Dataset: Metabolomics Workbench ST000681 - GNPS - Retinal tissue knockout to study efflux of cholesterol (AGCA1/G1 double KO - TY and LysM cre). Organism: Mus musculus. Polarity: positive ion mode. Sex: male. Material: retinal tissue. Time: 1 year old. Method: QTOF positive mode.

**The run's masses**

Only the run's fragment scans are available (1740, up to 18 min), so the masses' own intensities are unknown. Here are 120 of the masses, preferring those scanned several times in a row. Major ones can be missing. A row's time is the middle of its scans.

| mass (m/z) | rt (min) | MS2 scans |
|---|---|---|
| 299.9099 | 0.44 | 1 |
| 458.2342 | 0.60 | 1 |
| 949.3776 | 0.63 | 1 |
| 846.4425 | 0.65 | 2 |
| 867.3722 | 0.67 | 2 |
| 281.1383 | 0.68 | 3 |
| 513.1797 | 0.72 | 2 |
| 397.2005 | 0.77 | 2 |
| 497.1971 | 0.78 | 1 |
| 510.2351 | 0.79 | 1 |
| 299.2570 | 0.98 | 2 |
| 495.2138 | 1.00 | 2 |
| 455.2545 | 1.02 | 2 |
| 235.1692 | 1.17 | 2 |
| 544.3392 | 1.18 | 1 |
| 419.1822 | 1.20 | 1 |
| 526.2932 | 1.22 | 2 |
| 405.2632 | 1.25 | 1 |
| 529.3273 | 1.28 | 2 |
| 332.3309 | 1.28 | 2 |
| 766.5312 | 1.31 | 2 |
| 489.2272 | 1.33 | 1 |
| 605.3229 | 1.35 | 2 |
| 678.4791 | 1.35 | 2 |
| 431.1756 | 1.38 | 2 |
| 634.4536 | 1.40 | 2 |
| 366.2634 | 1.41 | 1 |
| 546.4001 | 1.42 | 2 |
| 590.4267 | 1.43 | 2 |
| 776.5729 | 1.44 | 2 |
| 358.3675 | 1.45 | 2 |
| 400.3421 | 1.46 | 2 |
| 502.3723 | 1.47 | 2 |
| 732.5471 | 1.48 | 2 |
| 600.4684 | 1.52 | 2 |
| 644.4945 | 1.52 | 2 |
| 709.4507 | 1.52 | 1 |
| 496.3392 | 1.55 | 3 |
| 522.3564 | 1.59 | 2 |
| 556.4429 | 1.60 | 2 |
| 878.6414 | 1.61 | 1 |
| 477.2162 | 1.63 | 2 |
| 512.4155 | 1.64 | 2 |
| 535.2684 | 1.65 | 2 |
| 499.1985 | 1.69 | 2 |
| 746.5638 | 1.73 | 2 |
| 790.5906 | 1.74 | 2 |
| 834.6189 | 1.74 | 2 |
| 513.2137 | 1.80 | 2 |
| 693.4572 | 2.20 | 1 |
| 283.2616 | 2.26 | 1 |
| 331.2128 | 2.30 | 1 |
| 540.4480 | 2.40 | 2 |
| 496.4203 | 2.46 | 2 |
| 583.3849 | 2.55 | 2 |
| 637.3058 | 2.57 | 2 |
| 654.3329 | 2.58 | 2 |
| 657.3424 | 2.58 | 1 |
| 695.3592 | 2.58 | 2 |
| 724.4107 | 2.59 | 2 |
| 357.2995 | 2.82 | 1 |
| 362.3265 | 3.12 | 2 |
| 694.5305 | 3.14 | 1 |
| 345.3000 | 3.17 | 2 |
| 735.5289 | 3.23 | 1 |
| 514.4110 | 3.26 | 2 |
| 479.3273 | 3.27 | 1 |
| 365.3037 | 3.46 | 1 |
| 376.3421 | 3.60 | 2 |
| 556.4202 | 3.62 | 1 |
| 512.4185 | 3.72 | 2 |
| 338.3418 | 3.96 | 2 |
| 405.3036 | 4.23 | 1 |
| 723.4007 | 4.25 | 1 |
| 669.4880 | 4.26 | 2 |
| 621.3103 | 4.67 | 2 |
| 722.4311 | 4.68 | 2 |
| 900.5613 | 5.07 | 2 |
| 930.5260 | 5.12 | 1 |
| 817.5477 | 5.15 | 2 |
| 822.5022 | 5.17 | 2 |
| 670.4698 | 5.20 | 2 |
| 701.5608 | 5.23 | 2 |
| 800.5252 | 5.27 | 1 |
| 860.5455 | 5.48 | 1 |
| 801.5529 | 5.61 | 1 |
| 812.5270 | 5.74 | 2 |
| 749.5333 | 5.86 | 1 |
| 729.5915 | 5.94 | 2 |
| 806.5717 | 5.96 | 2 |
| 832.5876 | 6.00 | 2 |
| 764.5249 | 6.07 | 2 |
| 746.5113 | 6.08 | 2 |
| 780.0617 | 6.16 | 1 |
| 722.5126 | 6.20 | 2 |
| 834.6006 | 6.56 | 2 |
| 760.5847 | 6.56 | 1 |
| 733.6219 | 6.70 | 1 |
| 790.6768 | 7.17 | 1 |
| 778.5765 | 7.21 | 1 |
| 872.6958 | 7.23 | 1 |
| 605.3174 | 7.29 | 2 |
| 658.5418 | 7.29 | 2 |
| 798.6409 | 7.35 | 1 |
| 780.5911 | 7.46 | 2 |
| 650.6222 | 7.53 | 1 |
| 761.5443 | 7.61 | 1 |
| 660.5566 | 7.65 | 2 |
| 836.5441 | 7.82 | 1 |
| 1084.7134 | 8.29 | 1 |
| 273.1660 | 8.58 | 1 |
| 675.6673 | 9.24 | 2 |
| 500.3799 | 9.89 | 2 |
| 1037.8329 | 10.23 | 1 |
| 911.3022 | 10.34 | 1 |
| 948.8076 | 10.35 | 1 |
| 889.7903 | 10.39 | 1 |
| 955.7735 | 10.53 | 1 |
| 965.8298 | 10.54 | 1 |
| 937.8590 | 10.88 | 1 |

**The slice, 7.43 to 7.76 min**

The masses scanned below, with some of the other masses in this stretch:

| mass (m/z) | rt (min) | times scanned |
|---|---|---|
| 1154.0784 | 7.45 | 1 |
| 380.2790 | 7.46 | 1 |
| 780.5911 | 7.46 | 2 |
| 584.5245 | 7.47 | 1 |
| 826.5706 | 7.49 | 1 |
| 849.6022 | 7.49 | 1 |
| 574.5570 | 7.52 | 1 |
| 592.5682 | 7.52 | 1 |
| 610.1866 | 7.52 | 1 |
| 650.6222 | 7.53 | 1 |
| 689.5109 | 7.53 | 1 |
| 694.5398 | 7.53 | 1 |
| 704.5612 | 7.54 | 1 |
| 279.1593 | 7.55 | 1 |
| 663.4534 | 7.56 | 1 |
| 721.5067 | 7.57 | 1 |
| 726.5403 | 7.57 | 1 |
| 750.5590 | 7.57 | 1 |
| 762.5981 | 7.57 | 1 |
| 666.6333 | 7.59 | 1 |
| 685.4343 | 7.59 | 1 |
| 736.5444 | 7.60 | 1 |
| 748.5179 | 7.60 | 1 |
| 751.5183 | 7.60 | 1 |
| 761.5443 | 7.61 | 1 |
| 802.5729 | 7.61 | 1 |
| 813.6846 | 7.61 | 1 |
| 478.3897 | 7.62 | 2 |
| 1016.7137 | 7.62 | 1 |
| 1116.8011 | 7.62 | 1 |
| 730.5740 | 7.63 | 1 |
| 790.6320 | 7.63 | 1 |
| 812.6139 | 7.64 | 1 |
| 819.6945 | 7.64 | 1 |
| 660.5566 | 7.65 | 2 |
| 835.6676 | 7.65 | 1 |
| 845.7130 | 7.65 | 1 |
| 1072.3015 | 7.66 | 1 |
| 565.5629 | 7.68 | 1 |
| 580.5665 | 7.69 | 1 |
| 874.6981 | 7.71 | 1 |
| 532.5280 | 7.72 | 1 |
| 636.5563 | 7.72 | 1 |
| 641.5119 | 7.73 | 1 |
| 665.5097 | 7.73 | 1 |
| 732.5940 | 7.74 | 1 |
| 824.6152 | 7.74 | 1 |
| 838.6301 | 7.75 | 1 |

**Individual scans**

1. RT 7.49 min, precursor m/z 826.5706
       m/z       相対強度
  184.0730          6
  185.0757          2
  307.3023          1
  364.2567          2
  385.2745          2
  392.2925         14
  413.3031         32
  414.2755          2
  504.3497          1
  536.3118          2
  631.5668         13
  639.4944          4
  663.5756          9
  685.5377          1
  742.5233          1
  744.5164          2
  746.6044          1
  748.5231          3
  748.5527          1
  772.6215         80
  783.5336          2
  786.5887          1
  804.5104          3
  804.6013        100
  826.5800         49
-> Ion formula probably C47H82NNaO7P+. Another ion of the same compound would help confirm this. Much of the strong signal is not assigned to this ion.

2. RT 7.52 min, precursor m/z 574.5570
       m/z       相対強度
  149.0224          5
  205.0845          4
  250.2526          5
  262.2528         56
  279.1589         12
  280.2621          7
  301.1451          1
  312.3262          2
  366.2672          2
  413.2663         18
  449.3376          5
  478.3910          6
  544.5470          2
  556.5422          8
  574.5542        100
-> A weak lead: Cer 38:2;O2, C38H73NO3, [M+H-H2O]+. Estimated probability 0.67.
Peak formulas, by exact mass:
250.2526 C17H32N+
262.2528 C18H32N+
280.2621 C18H34NO+
556.5422 C38H70NO+
574.5542 C38H72NO2+ precursor

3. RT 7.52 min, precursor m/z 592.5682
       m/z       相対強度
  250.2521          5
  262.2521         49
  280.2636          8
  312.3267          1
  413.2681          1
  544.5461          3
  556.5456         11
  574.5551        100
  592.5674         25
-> Composition C38H74NO3+; not identified further. Estimated probability 1.00.
Peak formulas, by exact mass:
250.2521 C17H32N+
262.2521 C18H32N+
280.2636 C18H34NO+
556.5456 C38H70NO+
574.5551 C38H72NO2+
592.5674 C38H74NO3+ precursor

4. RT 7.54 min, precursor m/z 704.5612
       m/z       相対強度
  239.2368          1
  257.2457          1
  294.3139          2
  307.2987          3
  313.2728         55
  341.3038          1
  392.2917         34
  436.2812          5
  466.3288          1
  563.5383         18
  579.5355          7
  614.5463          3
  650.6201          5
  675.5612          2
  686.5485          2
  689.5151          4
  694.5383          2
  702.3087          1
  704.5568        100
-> C39H79NO7P+; most likely C39H78NO7P as [M+H]+. No structure assigned. Estimated probability 0.99. Class: Glycerophospholipids.
Peak formulas, by exact mass:
307.2987 C21H39O+
313.2728 C19H37O3+
392.2917 C20H43NO4P+
436.2812 C21H43NO6P+
563.5383 C37H71O3+
579.5355 C37H71O4+
686.5485 C39H77NO6P+
704.5568 C39H79NO7P+ precursor

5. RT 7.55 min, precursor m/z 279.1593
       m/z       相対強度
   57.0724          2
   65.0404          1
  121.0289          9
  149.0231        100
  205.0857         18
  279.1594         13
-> C16H23O4+; most likely C16H22O4 as [M+H]+. No structure assigned. Estimated probability 0.91. Class: Benzene and substituted derivatives.
Peak formulas, by exact mass:
121.0289 C7H5O2+
149.0231 C8H5O3+
205.0857 C12H13O3+
279.1594 C16H23O4+ precursor

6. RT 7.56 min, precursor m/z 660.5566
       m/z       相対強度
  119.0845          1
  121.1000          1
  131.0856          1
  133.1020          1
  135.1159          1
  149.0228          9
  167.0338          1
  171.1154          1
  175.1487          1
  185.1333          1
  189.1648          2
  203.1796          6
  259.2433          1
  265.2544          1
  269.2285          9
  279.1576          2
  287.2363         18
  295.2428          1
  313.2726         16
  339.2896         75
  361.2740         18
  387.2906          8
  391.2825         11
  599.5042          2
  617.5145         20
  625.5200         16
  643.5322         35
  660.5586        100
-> Lipid: DG 38:5 (C41H70O5, [M+NH4]+).
Peak formulas, by exact mass:
149.0228 C8H5O3+
203.1796 C15H23+
287.2363 C20H31O+
313.2726 C19H37O3+
339.2896 C21H39O3+
361.2740 C23H37O3+
387.2906 C25H39O3+
391.2825 C24H39O4+
617.5145 C39H69O5+
625.5200 C41H69O4+
643.5322 C41H71O5+
660.5586 C41H74NO5+ precursor

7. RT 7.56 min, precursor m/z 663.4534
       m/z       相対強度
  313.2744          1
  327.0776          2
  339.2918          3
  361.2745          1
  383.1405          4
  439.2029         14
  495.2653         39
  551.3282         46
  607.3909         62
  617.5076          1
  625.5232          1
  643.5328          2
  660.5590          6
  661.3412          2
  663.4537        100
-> Neutral formula C42H63O4P ([M+H]+); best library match Tris(2,4-di-tert-butylphenyl)phosphate, SMILES CC(C)(C)c1ccc(OP(=O)(Oc2ccc(C(C)(C)C)cc2C(C)(C)C)Oc2ccc(C(C)(C)C)cc2C(C)(C)C)c(C(C)(C)C)c1. Class: Organic acids and derivatives / Organic phosphoric acids and derivatives.
Peak formulas, by exact mass:
383.1405 C22H24O4P+
439.2029 C26H32O4P+
495.2653 C30H40O4P+
551.3282 C34H48O4P+
607.3909 C38H56O4P+
663.4537 C42H64O4P+ precursor

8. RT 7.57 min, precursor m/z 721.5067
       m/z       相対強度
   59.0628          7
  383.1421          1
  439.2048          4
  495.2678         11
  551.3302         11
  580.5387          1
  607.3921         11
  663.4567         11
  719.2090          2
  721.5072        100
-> Ion formula probably C44H70N2O4P+. Another ion of the same compound would help confirm this. Estimated probability 0.87.
Peak formulas, by exact mass:
439.2048 C26H32O4P+
495.2678 C30H40O4P+
551.3302 C34H48O4P+
607.3921 C38H56O4P+
663.4567 C42H64O4P+
721.5072 C44H70N2O4P+ precursor

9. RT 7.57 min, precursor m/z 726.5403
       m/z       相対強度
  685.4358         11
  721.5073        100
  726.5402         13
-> Comes out with scan 4, and the two masses fit one molecule, C39H78NO7P, as [M+H]+ there and [M+Na]+ here. Without that clue: Ion formula probably C41H77NO7P+. A better scan would help confirm this. Much of the strong signal is not assigned to this ion.

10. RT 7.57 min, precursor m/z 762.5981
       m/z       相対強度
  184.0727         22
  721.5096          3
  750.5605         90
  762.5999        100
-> Ion formula probably C42H85NO8P+.

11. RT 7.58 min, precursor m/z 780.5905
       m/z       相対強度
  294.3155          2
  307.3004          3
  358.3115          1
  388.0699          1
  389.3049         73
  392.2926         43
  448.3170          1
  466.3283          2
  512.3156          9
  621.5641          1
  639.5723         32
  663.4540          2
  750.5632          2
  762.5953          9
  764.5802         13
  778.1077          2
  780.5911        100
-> A weak lead: PE O-40:5, C45H82NO7P, [M+H]+. Estimated probability 0.52.
Peak formulas, by exact mass:
307.3004 C21H39O+
389.3049 C25H41O3+
512.3156 C27H47NO6P+
639.5723 C43H75O3+
780.5911 C45H83NO7P+ precursor

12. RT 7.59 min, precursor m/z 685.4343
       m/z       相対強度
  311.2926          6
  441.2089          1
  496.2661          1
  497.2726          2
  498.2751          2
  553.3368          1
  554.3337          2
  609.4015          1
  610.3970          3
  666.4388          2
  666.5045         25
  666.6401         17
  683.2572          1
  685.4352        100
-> Appears at about the same time as scan 7, and the two masses fit one molecule, C42H63O4P, as [M+H]+ there and [M+Na]+ here. So this ion is probably C42H63NaO4P+.

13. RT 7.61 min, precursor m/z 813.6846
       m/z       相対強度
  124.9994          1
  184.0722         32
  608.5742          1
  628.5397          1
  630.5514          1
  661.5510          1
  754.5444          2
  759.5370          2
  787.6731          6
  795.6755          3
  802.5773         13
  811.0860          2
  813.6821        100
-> Fragments are those of a sphingomyelin. Mass fits SM 42:2;O2, C47H93N2O6P, as [M+H]+. Sum composition; the individual chains are not resolved.
Peak formulas, by exact mass:
184.0722 C5H15NO4P+
787.6731 C45H92N2O6P+
795.6755 C47H92N2O5P+
813.6821 C47H94N2O6P+ precursor

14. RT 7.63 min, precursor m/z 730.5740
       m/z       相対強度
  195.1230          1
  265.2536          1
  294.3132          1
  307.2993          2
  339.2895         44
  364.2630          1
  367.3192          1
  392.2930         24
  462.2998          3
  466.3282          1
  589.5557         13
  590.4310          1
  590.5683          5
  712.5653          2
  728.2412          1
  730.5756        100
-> Composition C41H81NO7P+; not identified further. Estimated probability 1.00. Class: Glycerophospholipids.
Peak formulas, by exact mass:
307.2993 C21H39O+
339.2895 C21H39O3+
462.2998 C23H45NO6P+
589.5557 C39H73O3+
730.5756 C41H81NO7P+ precursor

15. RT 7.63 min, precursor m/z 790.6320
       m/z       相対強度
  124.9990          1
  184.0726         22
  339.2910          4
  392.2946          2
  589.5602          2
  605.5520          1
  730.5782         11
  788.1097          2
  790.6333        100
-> Lipid: PC 36:0 (C44H88NO8P, [M+H]+).
Peak formulas, by exact mass:
184.0726 C5H15NO4P+
392.2946 C27H38NO+
730.5782 C41H81NO7P+
790.6333 C44H89NO8P+ precursor

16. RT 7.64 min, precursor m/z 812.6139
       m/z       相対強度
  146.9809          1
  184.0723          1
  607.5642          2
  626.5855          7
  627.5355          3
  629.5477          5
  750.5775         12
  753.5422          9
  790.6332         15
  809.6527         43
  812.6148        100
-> Elutes with scan 15, and the two masses fit one molecule, C44H88NO8P, as [M+H]+ there and [M+Na]+ here. So this ion is probably C44H88NNaO8P+.

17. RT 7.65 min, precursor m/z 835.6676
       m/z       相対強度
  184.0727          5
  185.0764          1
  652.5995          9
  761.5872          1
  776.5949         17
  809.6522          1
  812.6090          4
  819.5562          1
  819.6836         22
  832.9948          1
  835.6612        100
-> Comes out with scan 13, and the two masses fit one molecule, C47H93N2O6P, as [M+H]+ there and [M+Na]+ here. So this ion is probably C47H93N2NaO6P+.
Peak formulas, by exact mass:
761.5872 C43H83N2NaO5P+
776.5949 C44H84NNaO6P+
835.6612 C47H93N2NaO6P+ precursor

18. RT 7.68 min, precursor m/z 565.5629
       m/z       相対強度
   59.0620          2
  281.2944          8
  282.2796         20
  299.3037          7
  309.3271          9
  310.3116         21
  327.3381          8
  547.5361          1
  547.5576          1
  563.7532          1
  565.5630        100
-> [M+H]+ of C36H72N2O2; probably N-[2-(hexadecanoylamino)ethyl]octadecanamide, CCCCCCCCCCCCCCCCCC(=O)NCCNC(=O)CCCCCCCCCCCCCCC or a near isomer. Estimated probability 0.73. Class: Fatty Acyls.
Peak formulas, by exact mass:
281.2944 C18H37N2+
282.2796 C18H36NO+
299.3037 C18H39N2O+
309.3271 C20H41N2+
310.3116 C20H40NO+
327.3381 C20H43N2O+
547.5576 C36H71N2O+
565.5630 C36H73N2O2+ precursor

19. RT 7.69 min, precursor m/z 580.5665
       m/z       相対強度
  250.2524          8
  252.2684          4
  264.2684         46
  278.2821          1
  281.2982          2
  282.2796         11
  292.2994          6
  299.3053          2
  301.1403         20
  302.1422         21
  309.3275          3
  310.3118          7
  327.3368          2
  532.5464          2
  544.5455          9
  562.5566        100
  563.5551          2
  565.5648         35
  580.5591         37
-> Lipid: Cer 18:1;O2/19:0 (C37H73NO3, [M+H]+). Double-bond positions are not determined.
Peak formulas, by exact mass:
250.2524 C17H32N+
264.2684 C18H34N+
282.2796 C18H36NO+
292.2994 C20H38N+
310.3118 C20H40NO+
544.5455 C37H70NO+
562.5566 C37H72NO2+
580.5591 C37H74NO3+ precursor

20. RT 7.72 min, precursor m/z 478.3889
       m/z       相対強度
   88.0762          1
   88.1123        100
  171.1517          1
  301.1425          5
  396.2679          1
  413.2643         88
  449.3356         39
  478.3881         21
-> Ion formula probably C29H52NO4+. A better scan would help confirm this. Much of the strong signal is not assigned to this ion.

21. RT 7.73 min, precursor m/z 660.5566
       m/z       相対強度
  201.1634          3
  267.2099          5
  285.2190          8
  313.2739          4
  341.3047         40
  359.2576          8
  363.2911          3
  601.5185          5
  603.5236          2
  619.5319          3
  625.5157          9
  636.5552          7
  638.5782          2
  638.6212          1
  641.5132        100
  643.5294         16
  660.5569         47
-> Lipid: DG 18:0_20:5 (C41H70O5, [M+NH4]+).
Peak formulas, by exact mass:
267.2099 C20H27+
341.3047 C21H41O3+
359.2576 C23H35O3+
601.5185 C39H69O4+
625.5157 C41H69O4+
643.5294 C41H71O5+
660.5569 C41H74NO5+ precursor

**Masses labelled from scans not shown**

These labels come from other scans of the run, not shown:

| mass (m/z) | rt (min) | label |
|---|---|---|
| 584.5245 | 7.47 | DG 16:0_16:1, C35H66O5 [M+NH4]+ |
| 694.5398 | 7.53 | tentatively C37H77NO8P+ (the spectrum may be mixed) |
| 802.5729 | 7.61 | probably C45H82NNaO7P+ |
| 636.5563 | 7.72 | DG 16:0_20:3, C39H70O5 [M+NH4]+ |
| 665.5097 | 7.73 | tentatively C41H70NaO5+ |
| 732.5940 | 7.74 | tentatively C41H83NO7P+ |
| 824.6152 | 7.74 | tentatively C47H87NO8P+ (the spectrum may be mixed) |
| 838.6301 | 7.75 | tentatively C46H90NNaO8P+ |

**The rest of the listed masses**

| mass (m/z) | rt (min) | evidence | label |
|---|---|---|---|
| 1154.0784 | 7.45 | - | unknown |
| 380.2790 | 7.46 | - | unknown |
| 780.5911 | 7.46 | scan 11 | tentatively PE O-40:5, C45H82NO7P [M+H]+ |
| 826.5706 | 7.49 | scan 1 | tentatively C47H82NNaO7P+ (the spectrum may be mixed) |
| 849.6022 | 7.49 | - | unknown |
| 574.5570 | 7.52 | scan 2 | tentatively Cer 38:2;O2, C38H73NO3 [M+H-H2O]+ |
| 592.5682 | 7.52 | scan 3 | C38H74NO3+ |
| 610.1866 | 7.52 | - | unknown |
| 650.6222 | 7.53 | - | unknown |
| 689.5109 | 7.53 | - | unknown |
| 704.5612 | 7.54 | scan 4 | probably C39H78NO7P [M+H]+ |
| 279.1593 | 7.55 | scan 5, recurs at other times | probably C16H22O4 [M+H]+ (perhaps background, or a peak's tail) |
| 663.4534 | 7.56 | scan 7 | putatively Tris(2,4-di-tert-butylphenyl)phosphate, C42H63O4P [M+H]+, usually a lab contaminant |
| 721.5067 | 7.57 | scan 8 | tentatively C44H70N2O4P+ |
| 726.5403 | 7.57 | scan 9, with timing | tentatively C41H77NO7P+ (the spectrum may be mixed), though it may just be [M+Na]+ of the molecule that gives 704.5612 (C39H78NO7P) |
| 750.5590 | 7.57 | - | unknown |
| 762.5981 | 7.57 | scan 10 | tentatively C42H85NO8P+ |
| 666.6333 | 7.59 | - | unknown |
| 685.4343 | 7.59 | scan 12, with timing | probably [M+Na]+ of the molecule that gives 663.4534 (putatively Tris(2,4-di-tert-butylphenyl)phosphate), usually a lab contaminant |
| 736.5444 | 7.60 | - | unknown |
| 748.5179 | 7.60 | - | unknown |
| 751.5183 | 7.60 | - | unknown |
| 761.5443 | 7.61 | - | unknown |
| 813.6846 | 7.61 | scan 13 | SM 42:2;O2, C47H93N2O6P [M+H]+ |
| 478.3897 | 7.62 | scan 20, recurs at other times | tentatively C29H52NO4+ (the spectrum may be mixed) (perhaps background, or a peak's tail) |
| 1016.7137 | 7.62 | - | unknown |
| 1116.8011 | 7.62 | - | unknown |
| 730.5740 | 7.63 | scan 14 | C41H81NO7P+ |
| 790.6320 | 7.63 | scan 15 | PC 36:0, C44H88NO8P [M+H]+ |
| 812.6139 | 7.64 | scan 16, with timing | probably [M+Na]+ of the molecule that gives 790.6320 (PC 36:0) |
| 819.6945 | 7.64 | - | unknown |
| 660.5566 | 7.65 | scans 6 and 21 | DG 38:5, C41H70O5 [M+NH4]+ |
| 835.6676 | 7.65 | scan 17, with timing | probably [M+Na]+ of the molecule that gives 813.6846 (SM 42:2;O2) |
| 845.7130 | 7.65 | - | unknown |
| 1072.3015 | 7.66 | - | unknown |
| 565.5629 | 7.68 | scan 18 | likely N-[2-(hexadecanoylamino)ethyl]octadecanamide or an isomer, C36H72N2O2 [M+H]+, usually a lab contaminant |
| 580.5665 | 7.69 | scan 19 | Cer 18:1;O2/19:0, C37H73NO3 [M+H]+ |
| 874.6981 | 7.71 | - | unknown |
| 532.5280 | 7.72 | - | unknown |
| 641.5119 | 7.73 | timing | probably [M+Na]+ of the molecule that gives 636.5563 (DG 16:0_20:3) |

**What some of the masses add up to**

- At 7.56 min, 2 masses probably come from one molecule, putatively Tris(2,4-di-tert-butylphenyl)phosphate (C42H63O4P), usually a lab contaminant: 663.4534 [M+H]+ and 685.4343 [M+Na]+.
- At 7.61 min, 2 masses probably come from one molecule, SM 42:2;O2 (C47H93N2O6P): 813.6846 [M+H]+ and 835.6676 [M+Na]+.
- At 7.63 min, 2 masses probably come from one molecule, PC 36:0 (C44H88NO8P): 790.6320 [M+H]+ and 812.6139 [M+Na]+.
- At 7.72 min, 2 masses probably come from one molecule, DG 16:0_20:3 (C39H70O5): 636.5563 [M+NH4]+ and 641.5119 [M+Na]+.